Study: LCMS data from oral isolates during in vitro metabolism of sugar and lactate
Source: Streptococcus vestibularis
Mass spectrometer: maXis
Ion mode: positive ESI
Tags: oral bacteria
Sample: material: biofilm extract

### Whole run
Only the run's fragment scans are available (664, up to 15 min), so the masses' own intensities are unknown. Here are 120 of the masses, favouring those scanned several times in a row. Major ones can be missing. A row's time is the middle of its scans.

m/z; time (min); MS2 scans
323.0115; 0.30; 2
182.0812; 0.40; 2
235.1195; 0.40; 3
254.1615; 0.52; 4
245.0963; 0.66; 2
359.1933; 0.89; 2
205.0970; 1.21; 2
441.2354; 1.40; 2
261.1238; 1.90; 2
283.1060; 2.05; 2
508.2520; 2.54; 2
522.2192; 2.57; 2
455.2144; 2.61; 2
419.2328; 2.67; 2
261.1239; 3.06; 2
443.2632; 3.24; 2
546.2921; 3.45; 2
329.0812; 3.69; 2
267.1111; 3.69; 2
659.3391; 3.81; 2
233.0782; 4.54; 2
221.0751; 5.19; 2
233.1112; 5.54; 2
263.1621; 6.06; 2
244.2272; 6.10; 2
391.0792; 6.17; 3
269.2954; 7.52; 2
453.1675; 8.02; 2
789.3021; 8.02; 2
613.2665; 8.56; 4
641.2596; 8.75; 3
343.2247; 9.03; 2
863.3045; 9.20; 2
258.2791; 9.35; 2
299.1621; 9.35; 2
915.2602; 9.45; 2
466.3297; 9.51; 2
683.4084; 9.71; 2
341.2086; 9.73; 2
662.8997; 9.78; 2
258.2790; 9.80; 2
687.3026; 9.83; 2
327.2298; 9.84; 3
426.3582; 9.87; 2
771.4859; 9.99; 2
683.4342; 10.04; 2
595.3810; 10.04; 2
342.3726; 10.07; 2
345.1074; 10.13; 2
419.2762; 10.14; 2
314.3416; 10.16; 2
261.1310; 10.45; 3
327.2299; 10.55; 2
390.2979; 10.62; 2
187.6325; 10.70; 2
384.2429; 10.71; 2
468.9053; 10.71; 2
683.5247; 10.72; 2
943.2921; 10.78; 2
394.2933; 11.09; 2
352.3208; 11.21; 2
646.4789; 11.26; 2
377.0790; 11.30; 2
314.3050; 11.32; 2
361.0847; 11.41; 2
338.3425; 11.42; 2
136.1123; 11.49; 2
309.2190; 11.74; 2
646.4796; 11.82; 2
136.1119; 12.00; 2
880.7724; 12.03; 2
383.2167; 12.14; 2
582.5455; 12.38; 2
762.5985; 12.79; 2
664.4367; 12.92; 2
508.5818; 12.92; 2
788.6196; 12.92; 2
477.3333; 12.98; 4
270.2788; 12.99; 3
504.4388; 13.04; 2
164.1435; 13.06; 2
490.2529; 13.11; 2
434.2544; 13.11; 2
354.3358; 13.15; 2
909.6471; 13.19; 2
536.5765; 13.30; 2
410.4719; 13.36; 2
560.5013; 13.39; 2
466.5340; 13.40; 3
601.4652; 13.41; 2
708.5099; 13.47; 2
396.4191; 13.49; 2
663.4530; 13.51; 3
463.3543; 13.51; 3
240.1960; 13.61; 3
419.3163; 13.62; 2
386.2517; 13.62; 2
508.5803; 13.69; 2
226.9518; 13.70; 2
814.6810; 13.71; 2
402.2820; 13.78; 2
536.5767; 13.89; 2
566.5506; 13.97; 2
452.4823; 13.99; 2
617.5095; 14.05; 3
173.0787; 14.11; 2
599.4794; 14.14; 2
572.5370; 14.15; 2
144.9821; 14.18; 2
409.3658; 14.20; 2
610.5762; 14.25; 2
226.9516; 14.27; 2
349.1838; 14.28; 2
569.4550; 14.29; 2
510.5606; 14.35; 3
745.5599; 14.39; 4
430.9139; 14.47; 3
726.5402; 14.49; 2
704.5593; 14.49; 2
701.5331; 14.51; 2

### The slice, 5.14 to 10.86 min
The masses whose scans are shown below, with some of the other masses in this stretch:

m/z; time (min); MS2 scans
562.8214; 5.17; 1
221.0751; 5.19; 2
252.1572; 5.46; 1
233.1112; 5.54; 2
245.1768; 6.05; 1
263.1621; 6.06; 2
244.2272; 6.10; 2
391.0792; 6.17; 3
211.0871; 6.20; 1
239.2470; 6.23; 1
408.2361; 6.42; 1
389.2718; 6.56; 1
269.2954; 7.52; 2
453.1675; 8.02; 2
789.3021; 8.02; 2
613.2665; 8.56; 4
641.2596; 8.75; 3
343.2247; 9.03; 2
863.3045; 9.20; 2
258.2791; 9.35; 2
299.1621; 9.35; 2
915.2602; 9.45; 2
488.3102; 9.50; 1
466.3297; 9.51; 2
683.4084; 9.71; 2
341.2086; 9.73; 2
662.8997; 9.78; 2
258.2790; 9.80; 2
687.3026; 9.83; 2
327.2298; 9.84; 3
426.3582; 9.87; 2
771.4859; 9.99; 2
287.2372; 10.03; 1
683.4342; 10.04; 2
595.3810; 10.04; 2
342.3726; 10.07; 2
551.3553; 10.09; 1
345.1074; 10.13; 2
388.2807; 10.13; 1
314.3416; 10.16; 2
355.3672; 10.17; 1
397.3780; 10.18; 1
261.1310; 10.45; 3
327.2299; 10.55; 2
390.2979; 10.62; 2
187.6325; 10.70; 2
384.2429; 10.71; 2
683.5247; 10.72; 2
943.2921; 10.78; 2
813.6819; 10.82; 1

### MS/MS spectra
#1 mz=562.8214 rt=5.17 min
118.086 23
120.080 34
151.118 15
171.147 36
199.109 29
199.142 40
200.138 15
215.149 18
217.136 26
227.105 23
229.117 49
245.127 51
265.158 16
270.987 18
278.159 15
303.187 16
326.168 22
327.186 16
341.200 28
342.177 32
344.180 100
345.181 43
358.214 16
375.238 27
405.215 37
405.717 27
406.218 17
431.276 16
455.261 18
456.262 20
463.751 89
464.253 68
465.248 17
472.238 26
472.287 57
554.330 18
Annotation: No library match. Formula: undetermined. Small ions: 118.086 C5H12NO2+.

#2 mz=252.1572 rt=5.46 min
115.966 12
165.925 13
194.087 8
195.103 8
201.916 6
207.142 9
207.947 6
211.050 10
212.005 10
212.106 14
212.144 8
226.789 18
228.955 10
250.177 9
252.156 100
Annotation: Composition C12H23NNaO3+; not identified further. Another ion of the same compound would help confirm this.

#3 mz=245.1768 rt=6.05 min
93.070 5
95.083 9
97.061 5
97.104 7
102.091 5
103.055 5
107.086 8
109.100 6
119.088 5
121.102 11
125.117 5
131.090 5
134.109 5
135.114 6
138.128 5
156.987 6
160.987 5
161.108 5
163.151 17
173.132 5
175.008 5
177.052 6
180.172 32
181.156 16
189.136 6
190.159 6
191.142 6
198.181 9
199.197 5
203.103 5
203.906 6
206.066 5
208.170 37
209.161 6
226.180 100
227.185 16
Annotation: Ion formula probably C13H25O4+. Some main peaks are unassigned, so the spectrum may be mixed.

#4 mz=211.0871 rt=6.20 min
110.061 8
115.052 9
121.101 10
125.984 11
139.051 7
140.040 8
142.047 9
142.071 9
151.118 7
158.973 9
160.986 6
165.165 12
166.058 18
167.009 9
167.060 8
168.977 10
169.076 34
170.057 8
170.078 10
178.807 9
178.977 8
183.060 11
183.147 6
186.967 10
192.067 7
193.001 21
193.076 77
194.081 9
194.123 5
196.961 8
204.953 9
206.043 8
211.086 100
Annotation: C13H11N2O+; most likely C13H10N2O as [M+H]+. No structure assigned.

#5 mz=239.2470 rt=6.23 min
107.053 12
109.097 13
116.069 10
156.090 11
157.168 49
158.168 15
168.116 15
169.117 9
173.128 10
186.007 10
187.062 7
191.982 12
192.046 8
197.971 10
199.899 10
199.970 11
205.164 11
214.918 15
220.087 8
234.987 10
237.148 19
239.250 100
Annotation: Composition C15H31N2+; not identified further. This scan alone may not settle the call.

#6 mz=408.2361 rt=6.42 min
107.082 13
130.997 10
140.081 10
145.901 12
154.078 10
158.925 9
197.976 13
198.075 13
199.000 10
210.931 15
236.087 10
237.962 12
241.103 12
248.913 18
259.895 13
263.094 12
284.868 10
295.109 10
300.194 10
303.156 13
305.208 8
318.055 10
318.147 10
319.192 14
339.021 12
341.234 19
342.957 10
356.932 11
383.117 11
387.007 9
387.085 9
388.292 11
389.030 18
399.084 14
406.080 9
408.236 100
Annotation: Composition C20H35NNaO6+; not identified further. Another ion of the same compound would help confirm this.

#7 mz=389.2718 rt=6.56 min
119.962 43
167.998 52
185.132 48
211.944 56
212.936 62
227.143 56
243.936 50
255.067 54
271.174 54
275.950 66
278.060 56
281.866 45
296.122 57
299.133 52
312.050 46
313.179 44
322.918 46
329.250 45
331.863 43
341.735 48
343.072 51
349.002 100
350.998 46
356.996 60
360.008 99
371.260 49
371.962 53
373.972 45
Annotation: Ion formula probably C24H37O4+. This scan alone may not settle the call. Some main peaks are unassigned, so the spectrum may be mixed.

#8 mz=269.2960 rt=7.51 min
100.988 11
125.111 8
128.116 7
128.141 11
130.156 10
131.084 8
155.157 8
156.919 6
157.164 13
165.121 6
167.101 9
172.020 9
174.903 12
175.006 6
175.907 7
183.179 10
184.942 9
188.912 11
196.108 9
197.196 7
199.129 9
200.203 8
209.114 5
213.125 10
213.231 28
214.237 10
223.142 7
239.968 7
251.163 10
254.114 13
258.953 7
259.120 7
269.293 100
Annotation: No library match. Formula: undetermined. Neutral losses: C4H8 to 213.231.

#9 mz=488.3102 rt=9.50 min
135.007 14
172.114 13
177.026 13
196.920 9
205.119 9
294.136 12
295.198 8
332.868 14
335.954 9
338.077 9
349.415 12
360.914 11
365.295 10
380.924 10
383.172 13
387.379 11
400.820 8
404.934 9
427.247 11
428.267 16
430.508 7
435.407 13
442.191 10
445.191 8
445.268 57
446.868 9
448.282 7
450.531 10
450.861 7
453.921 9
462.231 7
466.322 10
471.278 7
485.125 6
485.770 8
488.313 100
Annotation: Ion formula probably C23H48NNaO6P+. This scan alone may not settle the call.

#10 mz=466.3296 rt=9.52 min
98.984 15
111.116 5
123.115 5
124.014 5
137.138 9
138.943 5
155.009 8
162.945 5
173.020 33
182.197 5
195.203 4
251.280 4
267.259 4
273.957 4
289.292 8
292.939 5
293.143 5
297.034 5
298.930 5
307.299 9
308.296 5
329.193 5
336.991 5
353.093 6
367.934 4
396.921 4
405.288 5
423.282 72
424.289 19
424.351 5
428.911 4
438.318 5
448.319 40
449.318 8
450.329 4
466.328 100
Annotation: C23H49NO6P+; most likely C23H48NO6P as [M+H]+. No structure assigned. (p = 0.94).
Fragment ions: 98.984 H4O4P+; 111.116 C8H15+; 123.115 C9H15+; 124.014 C2H7NO3P+; 138.943 CO6P+; 155.009 C3H8O5P+; 173.020 C3H10O6P+; 307.299 C21H39O+; 308.296 C20H38NO+; 423.282 C21H44O6P+; 448.319 C23H47NO5P+; 466.328 C23H49NO6P+ (precursor)

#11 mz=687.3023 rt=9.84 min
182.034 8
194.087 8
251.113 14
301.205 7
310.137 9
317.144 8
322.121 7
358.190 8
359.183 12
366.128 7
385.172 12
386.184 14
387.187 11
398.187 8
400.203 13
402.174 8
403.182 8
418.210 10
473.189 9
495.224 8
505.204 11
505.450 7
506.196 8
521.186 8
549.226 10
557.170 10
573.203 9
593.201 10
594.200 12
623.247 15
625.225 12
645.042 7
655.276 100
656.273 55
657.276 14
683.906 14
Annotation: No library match. Formula: undetermined. Neutral losses: CH4O to 655.276.

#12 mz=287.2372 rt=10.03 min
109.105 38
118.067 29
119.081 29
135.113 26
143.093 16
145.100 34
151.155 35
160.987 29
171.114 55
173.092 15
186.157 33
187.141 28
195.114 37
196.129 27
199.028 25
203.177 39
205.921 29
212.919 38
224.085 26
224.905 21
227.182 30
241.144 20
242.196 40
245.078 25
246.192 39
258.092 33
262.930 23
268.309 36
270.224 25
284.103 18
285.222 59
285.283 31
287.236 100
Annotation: Ion formula probably C20H31O+. Some main peaks are unassigned, so the spectrum may be mixed.

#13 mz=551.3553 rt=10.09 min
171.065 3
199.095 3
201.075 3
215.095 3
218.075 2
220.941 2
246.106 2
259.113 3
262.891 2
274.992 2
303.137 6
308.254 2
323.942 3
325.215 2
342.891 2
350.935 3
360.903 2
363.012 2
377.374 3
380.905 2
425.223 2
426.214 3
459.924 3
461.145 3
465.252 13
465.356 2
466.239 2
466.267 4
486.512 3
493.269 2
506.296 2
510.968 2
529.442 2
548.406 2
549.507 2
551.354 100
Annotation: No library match. Formula: undetermined. Neutral losses: C2H7N to 506.296, C3H2O3 to 465.356.

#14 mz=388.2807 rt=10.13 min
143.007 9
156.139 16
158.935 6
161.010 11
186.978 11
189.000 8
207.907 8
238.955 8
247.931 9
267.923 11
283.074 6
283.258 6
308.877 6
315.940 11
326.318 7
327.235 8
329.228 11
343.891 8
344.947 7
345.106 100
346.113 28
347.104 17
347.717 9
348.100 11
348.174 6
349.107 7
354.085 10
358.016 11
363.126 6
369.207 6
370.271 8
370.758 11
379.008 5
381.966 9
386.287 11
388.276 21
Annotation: Ion formula probably C22H39NNaO3+. Another ion of the same compound would help confirm this. Some main peaks are unassigned, so the spectrum may be mixed.

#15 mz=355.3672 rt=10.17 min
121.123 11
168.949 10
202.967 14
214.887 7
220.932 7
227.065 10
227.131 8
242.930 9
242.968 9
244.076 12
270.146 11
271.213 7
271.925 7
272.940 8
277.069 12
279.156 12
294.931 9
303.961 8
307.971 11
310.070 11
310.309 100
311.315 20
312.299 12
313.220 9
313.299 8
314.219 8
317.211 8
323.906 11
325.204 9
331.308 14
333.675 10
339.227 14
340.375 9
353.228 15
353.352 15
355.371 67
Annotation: Ion formula probably C22H47N2O+. This scan alone may not settle the call.

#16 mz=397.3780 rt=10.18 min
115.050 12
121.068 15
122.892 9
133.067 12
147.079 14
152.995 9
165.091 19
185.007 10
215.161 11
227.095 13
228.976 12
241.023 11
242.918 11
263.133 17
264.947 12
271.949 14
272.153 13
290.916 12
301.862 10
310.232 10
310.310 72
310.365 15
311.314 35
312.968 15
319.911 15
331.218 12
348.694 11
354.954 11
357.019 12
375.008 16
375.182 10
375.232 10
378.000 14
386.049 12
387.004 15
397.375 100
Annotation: Ion formula probably C24H49N2O2+. This scan alone may not settle the call. Some main peaks are unassigned, so the spectrum may be mixed.

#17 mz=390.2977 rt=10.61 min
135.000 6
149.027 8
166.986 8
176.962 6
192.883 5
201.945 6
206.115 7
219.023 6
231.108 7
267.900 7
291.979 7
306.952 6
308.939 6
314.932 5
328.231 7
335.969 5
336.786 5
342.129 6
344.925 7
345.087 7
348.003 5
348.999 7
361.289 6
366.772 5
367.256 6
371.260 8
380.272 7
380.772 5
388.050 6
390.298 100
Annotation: Ion formula probably C22H41NNaO3+. Another ion of the same compound would help confirm this.

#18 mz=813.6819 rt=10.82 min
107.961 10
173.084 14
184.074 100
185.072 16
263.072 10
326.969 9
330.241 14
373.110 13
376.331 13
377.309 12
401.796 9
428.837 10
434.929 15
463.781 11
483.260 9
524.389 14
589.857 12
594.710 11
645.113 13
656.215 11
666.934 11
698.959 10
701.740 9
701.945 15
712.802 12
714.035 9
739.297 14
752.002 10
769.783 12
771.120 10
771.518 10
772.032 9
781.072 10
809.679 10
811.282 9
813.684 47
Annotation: Composition C47H94N2O6P+; not identified further. This scan alone may not settle the call.

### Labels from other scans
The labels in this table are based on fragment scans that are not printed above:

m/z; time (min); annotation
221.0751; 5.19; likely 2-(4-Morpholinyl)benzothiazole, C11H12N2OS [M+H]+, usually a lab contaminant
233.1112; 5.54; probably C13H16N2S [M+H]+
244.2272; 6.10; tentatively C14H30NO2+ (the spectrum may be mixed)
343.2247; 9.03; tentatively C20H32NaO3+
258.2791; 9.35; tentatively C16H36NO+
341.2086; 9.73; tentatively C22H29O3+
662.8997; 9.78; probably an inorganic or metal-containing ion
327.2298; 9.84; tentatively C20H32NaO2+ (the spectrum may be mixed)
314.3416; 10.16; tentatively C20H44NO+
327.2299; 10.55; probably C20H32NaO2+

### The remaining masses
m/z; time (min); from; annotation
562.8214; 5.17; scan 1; no label
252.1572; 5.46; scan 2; probably C12H23NNaO3+
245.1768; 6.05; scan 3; tentatively C13H25O4+ (the spectrum may be mixed)
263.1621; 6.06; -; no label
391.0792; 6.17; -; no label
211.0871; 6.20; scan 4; probably C13H10N2O [M+H]+
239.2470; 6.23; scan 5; probably C15H31N2+
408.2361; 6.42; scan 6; probably C20H35NNaO6+
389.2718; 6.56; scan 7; tentatively C24H37O4+ (the spectrum may be mixed)
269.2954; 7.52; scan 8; no label
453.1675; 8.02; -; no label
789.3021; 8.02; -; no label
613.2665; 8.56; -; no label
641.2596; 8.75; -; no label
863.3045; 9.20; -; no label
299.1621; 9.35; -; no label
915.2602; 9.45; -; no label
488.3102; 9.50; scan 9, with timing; probably [M+Na]+ of the molecule that gives 466.3297 (C23H48NO6P)
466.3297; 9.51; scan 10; probably C23H48NO6P [M+H]+
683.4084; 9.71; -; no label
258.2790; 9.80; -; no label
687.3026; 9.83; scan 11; no label
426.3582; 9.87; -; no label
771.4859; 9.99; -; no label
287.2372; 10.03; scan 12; tentatively C20H31O+ (the spectrum may be mixed)
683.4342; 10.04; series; probably a PEG-type polymer or detergent, one of a series 44.026 Da apart in neutral mass
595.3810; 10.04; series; probably a PEG-type polymer or detergent, one of a series 44.026 Da apart in neutral mass
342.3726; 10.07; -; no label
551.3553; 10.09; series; probably a PEG-type polymer or detergent, one of a series 44.026 Da apart in neutral mass
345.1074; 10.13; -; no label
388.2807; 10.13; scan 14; tentatively C22H39NNaO3+ (the spectrum may be mixed)
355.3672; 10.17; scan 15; tentatively C22H47N2O+
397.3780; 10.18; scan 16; tentatively C24H49N2O2+ (the spectrum may be mixed)
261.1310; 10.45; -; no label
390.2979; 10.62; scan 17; tentatively C22H41NNaO3+
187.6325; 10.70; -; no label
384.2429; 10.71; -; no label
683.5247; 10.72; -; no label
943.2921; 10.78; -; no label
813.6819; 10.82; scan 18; probably C47H94N2O6P+

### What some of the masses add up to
- At 9.51 min, 2 masses probably come from one molecule, C23H48NO6P: 466.3297 [M+H]+ and 488.3102 [M+Na]+.